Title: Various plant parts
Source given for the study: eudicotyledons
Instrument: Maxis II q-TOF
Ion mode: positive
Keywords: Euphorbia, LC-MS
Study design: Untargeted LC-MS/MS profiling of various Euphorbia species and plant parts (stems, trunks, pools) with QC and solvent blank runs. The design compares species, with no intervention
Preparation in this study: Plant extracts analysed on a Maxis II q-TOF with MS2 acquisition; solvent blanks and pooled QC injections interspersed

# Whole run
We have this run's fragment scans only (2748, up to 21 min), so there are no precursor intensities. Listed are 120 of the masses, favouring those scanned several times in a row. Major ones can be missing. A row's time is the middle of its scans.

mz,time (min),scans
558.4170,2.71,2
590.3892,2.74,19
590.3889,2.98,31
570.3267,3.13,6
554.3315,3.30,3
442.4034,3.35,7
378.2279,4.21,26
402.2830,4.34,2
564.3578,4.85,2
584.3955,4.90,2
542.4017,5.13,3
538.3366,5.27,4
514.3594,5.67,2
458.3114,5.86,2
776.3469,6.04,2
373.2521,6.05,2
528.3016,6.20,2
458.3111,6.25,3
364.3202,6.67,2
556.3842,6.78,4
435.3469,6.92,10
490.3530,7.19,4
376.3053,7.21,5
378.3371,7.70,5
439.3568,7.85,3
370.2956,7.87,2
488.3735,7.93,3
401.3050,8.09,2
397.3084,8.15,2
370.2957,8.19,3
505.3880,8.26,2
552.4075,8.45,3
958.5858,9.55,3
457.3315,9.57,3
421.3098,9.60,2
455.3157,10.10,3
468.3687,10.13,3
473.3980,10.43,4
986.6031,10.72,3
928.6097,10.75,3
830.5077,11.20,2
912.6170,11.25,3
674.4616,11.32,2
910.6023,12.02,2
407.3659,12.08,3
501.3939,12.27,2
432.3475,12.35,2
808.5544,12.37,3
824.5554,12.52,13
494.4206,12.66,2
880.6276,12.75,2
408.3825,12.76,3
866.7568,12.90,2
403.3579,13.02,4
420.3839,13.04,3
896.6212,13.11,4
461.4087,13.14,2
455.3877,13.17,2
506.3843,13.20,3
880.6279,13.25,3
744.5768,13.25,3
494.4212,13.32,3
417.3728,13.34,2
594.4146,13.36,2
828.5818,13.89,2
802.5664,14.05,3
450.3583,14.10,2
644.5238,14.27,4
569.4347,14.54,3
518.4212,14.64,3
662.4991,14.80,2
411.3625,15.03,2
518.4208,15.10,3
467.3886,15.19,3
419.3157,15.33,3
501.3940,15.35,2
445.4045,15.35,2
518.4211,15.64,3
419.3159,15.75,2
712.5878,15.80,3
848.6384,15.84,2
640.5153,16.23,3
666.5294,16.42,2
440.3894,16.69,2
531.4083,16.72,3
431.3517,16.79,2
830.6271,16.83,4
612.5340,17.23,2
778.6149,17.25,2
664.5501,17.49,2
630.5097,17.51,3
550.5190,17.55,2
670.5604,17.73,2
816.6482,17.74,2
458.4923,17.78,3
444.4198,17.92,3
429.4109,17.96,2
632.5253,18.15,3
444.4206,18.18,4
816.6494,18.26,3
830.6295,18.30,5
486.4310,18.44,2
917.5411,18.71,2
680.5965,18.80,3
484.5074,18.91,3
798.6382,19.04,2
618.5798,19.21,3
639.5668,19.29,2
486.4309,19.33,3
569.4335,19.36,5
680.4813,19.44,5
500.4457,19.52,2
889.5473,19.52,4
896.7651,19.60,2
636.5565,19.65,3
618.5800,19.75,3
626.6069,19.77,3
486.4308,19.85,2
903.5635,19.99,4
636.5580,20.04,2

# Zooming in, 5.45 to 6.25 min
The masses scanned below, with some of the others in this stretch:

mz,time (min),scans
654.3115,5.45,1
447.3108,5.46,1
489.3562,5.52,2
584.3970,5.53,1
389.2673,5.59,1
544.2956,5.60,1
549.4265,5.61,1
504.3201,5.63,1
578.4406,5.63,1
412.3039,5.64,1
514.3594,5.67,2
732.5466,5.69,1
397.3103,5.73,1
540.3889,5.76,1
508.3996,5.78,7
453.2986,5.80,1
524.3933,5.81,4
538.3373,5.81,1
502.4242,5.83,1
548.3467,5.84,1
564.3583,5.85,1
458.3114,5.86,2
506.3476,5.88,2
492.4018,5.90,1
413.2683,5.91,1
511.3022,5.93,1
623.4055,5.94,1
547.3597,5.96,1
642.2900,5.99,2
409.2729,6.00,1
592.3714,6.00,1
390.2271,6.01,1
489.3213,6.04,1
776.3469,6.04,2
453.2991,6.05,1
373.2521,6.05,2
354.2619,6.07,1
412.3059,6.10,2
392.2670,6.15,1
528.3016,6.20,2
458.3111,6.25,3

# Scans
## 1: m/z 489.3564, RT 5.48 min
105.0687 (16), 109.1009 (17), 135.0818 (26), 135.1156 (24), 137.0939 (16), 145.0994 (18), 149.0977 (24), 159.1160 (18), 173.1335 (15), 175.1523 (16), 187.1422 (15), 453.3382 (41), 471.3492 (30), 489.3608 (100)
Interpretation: By mass alone: 109.1009 C8H13+.

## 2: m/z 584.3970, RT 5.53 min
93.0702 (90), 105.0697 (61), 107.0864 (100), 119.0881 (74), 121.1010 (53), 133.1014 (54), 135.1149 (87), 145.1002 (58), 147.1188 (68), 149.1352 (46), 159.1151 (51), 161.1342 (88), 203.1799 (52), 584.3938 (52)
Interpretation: By mass alone: 105.0697 C8H9+, 93.0702 C7H9+.

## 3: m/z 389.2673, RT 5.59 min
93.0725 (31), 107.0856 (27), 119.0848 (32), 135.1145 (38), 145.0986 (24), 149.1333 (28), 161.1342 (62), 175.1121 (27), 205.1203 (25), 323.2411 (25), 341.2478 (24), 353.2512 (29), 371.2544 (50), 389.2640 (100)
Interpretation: By mass alone: 119.0848 C9H11+, 107.0856 C8H11+.

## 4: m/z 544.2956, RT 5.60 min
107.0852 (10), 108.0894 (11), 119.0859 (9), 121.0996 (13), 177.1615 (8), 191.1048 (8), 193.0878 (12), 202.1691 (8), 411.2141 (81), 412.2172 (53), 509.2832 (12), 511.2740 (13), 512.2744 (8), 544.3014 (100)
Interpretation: By mass alone: 119.0859 C9H11+, 107.0852 C8H11+.

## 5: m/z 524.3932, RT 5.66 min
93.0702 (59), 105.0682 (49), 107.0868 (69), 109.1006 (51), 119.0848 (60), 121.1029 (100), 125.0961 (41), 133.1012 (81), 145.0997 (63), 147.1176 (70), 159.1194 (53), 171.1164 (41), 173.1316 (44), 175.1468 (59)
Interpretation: The ion is C30H54NO6+. A better scan would help confirm this.

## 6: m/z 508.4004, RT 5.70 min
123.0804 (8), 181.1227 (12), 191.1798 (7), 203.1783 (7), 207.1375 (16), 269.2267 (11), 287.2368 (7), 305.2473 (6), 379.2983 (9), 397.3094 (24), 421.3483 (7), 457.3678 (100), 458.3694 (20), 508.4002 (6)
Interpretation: C30H54NO5+; most likely C30H50O5 as [M+NH4]+. No structure assigned.

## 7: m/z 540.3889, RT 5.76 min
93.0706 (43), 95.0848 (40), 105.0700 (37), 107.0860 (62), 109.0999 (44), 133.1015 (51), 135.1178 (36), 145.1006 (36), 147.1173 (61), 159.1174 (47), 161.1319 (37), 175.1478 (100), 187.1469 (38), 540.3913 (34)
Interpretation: C30H54NO7+; most likely C30H50O7 as [M+NH4]+. No structure assigned.
Peak formulas, by exact mass:
540.3913 precursor
145.1006 C11H13+
107.0860 C8H11+
105.0700 C8H9+
95.0848 C7H11+
93.0706 C7H9+

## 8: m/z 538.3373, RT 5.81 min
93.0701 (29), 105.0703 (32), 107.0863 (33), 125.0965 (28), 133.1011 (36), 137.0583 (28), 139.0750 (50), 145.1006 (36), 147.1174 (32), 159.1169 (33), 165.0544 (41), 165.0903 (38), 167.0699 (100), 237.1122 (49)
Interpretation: Tentative composition C29H48NO8+.
Peak formulas, by exact mass:
237.1122 C13H17O4+
167.0699 C9H11O3+
165.0903 C10H13O2+
165.0544 C9H9O3+
145.1006 C11H13+
139.0750 C8H11O2+
125.0965 C8H13O+
107.0863 C8H11+
105.0703 C8H9+
93.0701 C7H9+

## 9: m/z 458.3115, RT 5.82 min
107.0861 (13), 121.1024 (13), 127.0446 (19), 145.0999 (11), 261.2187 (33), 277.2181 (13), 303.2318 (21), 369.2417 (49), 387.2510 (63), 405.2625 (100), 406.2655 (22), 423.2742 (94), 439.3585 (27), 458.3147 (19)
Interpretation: Precursor loses H2O + NH3 to 423.2742. By mass alone: 107.0861 C8H11+.

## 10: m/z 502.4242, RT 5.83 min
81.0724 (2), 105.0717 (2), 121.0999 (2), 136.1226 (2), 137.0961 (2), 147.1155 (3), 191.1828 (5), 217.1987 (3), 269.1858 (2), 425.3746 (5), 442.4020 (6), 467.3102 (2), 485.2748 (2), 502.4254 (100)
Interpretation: Precursor loses C2H4O2 to 442.4020. By mass alone: 137.0961 C9H13O+.

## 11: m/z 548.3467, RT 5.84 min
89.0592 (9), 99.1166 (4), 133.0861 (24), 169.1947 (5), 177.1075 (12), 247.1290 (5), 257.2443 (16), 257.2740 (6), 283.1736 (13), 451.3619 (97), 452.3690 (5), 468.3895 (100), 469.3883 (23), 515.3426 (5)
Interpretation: Tentative composition C24H54NO10S+.

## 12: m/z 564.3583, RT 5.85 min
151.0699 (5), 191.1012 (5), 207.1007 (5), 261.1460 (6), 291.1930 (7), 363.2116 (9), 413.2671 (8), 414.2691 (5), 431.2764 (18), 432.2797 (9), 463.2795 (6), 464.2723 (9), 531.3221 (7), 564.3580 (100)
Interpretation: Unassigned.

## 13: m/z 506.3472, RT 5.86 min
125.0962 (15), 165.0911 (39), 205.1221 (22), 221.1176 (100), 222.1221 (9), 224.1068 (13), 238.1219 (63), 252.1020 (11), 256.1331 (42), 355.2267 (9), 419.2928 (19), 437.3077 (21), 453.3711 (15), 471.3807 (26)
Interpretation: Tentative composition C29H48NO6+.
Peak formulas, by exact mass:
256.1331 C16H18NO2+
252.1020 C16H14NO2+
238.1219 C16H16NO+
224.1068 C15H14NO+
221.1176 C13H17O3+
205.1221 C13H17O2+
165.0911 C10H13O2+
125.0962 C8H13O+

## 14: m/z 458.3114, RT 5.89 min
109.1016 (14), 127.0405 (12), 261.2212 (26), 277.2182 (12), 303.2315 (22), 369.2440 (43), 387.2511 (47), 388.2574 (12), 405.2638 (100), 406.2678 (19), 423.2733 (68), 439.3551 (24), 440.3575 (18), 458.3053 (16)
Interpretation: C24H44NO7+; most likely C24H40O7 as [M+NH4]+. No structure assigned.
Peak formulas, by exact mass:
423.2733 C24H39O6+ (loss of H2O + NH3)
405.2638 C24H37O5+ (loss of 2 H2O + NH3)
369.2440 C24H33O3+
261.2212 C18H29O+
109.1016 C8H13+

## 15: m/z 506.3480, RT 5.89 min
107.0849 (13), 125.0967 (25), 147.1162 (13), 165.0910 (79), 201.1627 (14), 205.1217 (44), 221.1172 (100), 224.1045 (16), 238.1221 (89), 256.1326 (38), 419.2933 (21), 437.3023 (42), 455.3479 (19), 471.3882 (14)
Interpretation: Tentative composition C29H48NO6+.
Peak formulas, by exact mass:
256.1326 C16H18NO2+
238.1221 C16H16NO+
224.1045 C12H16O4+•
221.1172 C13H17O3+
205.1217 C13H17O2+
201.1627 C15H21+
165.0910 C10H13O2+
125.0967 C8H13O+
107.0849 C8H11+

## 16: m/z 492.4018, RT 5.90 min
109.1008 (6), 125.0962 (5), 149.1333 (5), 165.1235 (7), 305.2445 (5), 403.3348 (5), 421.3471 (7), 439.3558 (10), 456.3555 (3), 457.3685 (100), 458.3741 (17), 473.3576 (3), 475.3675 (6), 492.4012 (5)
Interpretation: C30H54NO4+; most likely C30H50O4 as [M+NH4]+. No structure assigned.
Peak formulas, by exact mass:
492.4012 precursor
457.3685 C30H49O3+ (loss of H2O + NH3)
439.3558 C30H47O2+ (loss of 2 H2O + NH3)
421.3471 C30H45O+
403.3348 C30H43+
125.0962 C8H13O+
109.1008 C8H13+
Structure candidates for C30H50O4 [M+NH4]+, most likely first:
eichlerianic acid, C=C(C)C1CCC2(C)C(CCC3C(C4(C)CCC(C(C)(C)O)O4)CCC32C)C1(C)CCC(=O)O: 0.05
Bryodulcosigenin, CC(CCC(O)C(C)(C)O)C1CCC2(C)C3CC=C4C(CCC(O)C4(C)C)C3(C)C(=O)CC12C: 0.04
Soyasapogenol A, CC1(C)CC2C3=CCC4C5(C)CCC(O)C(C)(CO)C5CCC4(C)C3(C)CCC2(C)C(O)C1O: 0.04
something else: 0.87

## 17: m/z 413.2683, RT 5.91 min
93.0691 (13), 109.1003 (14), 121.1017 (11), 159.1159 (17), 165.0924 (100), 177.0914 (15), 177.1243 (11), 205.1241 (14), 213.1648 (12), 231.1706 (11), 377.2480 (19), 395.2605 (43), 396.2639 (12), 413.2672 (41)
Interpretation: Tentative composition C26H37O4+.

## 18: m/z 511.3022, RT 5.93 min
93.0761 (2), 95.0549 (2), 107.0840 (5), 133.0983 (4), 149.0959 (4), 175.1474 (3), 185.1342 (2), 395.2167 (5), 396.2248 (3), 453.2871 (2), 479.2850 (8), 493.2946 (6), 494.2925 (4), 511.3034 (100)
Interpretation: Tentative composition C29H44NaO6+.

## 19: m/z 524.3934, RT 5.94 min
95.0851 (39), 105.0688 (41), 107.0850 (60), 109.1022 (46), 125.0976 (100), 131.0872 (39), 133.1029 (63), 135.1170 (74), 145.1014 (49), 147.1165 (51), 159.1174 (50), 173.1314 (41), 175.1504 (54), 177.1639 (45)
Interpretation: By mass alone: 145.1014 C11H13+, 107.0850 C8H11+, 95.0851 C7H11+.

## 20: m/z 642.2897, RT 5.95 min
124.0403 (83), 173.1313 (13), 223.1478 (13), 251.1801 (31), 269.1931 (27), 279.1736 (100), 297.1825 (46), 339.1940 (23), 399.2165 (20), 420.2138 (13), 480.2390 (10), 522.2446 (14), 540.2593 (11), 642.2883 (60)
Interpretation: Tentatively C=C1C(OC(C)=O)CC(OC(=O)c2cccnc2)C(C)(C)C=CC(C)C(=O)C2(OC(C)=O)CC(C)C(OC(C)=O)C2C1OC(C)=O or a related isomer (C34H43NO11, [M+H]+).
Peak formulas, by exact mass:
642.2883 precursor
540.2593 C30H38NO8+
522.2446 C27H38O10+•
480.2390 C28H34NO6+
420.2138 C23H32O7+•
399.2165 C24H31O5+
339.1940 C22H27O3+
279.1736 C20H23O+
251.1801 C19H23+
223.1478 C17H19+
Structure candidates for C34H43NO11 [M+H]+, most likely first:
C=C1C(OC(C)=O)CC(OC(=O)c2cccnc2)C(C)(C)C=CC(C)C(=O)C2(OC(C)=O)CC(C)C(OC(C)=O)C2C1OC(C)=O: 0.27
C=C1CC(OC(C)=O)C(OC(=O)c2cccnc2)C(C)(C)C=CC(C)C(=O)C2(OC(C)=O)CC(C)C(OC(C)=O)C2C1OC(C)=O: 0.07
something else: 0.66

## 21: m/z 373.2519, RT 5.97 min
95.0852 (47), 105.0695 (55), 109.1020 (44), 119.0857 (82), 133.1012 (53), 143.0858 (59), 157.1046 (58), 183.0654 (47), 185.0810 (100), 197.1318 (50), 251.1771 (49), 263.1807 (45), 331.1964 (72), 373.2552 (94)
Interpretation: By mass alone: 143.0858 C11H11+, 119.0857 C9H11+, 105.0695 C8H9+, 95.0852 C7H11+.

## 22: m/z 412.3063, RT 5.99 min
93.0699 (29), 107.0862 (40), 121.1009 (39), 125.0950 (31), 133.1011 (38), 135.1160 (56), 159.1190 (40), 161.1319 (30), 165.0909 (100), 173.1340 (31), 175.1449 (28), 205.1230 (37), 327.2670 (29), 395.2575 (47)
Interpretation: Tentative composition C23H42NO5+.

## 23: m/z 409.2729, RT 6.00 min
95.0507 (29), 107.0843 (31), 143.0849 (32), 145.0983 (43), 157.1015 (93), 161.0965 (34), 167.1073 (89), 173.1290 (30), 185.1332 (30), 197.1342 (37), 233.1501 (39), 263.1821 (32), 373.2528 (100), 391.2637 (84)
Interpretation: The ion is C27H37O3+.
Peak formulas, by exact mass:
391.2637 C27H35O2+ (loss of H2O)
373.2528 C27H33O+ (loss of 2 H2O)
185.1332 C14H17+
167.1073 C10H15O2+
161.0965 C11H13O+
157.1015 C12H13+
143.0849 C11H11+

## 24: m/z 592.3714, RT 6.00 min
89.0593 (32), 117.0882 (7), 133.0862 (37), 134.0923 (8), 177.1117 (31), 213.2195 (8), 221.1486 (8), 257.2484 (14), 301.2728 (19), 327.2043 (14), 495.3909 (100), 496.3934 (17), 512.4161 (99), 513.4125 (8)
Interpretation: Tentatively CCCCCCCCCCCCOCCOCCOCCOCCOCCOCCOCCOS(=O)(=O)O or a related isomer (C26H54O11S, [M+NH4]+). Class: Organic sulfuric acids and derivatives.
Peak formulas, by exact mass:
495.3909 C26H55O8+ (loss of H3NO3S)
301.2728 C18H37O3+
257.2484 C16H33O2+
177.1117 C8H17O4+
89.0593 C4H9O2+

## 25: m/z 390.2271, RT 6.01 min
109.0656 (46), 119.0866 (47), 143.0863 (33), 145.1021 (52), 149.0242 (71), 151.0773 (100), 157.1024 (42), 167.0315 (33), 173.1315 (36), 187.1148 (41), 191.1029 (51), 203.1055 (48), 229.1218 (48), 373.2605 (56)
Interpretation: Tentative composition C22H32NO5+.

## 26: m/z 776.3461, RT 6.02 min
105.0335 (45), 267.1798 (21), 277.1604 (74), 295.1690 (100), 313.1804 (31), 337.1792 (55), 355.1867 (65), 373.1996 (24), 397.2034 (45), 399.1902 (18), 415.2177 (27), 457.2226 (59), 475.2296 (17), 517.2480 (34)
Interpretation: The ion is C39H54NO15+.
Peak formulas, by exact mass:
517.2480 C21H41O14+
457.2226 C26H33O7+
415.2177 C17H35O11+
399.1902 C19H29NO8+•
397.2034 C27H27NO2+•
373.1996 C22H29O5+
337.1792 C22H25O3+
313.1804 C20H25O3+
295.1690 C20H23O2+
267.1798 C12H27O6+
105.0335 C7H5O+

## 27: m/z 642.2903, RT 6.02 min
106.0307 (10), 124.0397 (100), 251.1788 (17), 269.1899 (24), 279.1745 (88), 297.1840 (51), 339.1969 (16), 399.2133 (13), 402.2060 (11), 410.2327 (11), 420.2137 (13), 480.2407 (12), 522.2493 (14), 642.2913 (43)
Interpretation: Tentatively C=C1C(OC(C)=O)CC(OC(=O)c2cccnc2)C(C)(C)C=CC(C)C(=O)C2(OC(C)=O)CC(C)C(OC(C)=O)C2C1OC(C)=O or a related isomer (C34H43NO11, [M+H]+).
Peak formulas, by exact mass:
642.2913 precursor
522.2493 C30H36NO7+
420.2137 C23H32O7+•
410.2327 C25H32NO4+
402.2060 C26H28NO3+
339.1969 C22H27O3+
297.1840 C20H25O2+
279.1745 C20H23O+
269.1899 C19H25O+
251.1788 C19H23+
124.0397 C6H6NO2+
Structure candidates for C34H43NO11 [M+H]+, most likely first:
C=C1C(OC(C)=O)CC(OC(=O)c2cccnc2)C(C)(C)C=CC(C)C(=O)C2(OC(C)=O)CC(C)C(OC(C)=O)C2C1OC(C)=O: 0.27
C=C1CC(OC(C)=O)C(OC(=O)c2cccnc2)C(C)(C)C=CC(C)C(=O)C2(OC(C)=O)CC(C)C(OC(C)=O)C2C1OC(C)=O: 0.07
something else: 0.66

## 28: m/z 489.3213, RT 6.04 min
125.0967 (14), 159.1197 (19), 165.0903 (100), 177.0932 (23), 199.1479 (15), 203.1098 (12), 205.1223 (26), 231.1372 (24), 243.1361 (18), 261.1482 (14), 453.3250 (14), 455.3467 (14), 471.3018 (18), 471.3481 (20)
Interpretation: Tentative composition C29H45O6+.
Peak formulas, by exact mass:
261.1482 C16H21O3+
231.1372 C15H19O2+
205.1223 C13H17O2+
199.1479 C15H19+
165.0903 C10H13O2+
125.0967 C8H13O+

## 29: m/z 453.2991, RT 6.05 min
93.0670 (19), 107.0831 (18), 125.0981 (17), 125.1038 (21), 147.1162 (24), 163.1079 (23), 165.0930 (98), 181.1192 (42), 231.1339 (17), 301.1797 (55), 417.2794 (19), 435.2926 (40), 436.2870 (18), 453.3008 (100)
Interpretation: Tentative composition C29H41O4+.

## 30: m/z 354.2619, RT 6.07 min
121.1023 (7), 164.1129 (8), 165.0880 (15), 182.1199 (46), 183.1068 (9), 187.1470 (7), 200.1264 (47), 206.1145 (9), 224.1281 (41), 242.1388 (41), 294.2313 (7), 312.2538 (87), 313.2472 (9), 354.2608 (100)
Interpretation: No annotation.

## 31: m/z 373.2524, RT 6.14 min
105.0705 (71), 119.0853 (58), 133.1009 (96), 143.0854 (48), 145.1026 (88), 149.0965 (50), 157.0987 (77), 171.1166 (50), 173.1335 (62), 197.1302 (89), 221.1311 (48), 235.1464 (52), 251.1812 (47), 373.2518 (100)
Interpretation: By mass alone: 171.1166 C13H15+, 149.0965 C10H13O+, 143.0854 C11H11+, 119.0853 C9H11+, 105.0705 C8H9+.

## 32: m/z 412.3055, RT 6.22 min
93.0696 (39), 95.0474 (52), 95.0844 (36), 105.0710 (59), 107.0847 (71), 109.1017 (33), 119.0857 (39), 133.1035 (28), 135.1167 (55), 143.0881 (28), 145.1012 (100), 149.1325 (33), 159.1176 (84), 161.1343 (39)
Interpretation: By mass alone: 145.1012 C11H13+, 119.0857 C9H11+, 109.1017 C8H13+, 93.0696 C7H9+.

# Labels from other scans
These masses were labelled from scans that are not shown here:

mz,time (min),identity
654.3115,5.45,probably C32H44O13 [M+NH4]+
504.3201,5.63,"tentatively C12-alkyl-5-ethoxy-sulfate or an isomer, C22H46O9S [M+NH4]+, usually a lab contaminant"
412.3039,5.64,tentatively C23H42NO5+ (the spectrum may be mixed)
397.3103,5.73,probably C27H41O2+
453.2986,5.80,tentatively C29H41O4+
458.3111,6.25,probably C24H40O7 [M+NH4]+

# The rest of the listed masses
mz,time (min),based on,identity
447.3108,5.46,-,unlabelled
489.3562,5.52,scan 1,unlabelled
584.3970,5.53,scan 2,unlabelled
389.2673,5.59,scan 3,unlabelled
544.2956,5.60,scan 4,unlabelled
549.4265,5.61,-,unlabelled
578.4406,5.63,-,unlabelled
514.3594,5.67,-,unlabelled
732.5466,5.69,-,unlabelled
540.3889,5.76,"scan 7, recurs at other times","probably C30H50O7 [M+NH4]+ (perhaps background, or a peak's tail)"
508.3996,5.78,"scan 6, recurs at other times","probably C30H50O5 [M+NH4]+ (perhaps background, or a peak's tail)"
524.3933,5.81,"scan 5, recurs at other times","probably C30H54NO6+ (perhaps background, or a peak's tail)"
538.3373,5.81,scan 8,tentatively C29H48NO8+
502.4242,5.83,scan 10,unlabelled
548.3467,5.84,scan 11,tentatively C24H54NO10S+
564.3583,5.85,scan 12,unlabelled
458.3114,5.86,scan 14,probably C24H40O7 [M+NH4]+
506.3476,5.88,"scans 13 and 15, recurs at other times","tentatively C29H48NO6+ (perhaps background, or a peak's tail)"
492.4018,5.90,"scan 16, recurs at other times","probably C30H50O4 [M+NH4]+ (perhaps background, or a peak's tail)"
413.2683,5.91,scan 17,tentatively C26H37O4+
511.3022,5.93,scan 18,tentatively C29H44NaO6+
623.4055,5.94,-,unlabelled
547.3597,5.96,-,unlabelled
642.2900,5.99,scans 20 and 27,"tentatively C=C1C(OC(C)=O)CC(OC(=O)c2cccnc2)C(C)(C)C=CC(C)C(=O)C2(OC(C)=O)CC(C)C(OC(C)=O)C2C1OC(C)=O or an isomer, C34H43NO11 [M+H]+"
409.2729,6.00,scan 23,C27H37O3+
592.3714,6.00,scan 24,"tentatively CCCCCCCCCCCCOCCOCCOCCOCCOCCOCCOCCOS(=O)(=O)O or an isomer, C26H54O11S [M+NH4]+, usually a lab contaminant"
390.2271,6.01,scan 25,tentatively C22H32NO5+
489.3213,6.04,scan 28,tentatively C29H45O6+
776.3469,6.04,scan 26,C39H54NO15+
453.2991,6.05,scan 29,tentatively C29H41O4+
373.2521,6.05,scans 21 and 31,unlabelled
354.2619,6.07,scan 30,unlabelled
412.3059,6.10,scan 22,tentatively C23H42NO5+
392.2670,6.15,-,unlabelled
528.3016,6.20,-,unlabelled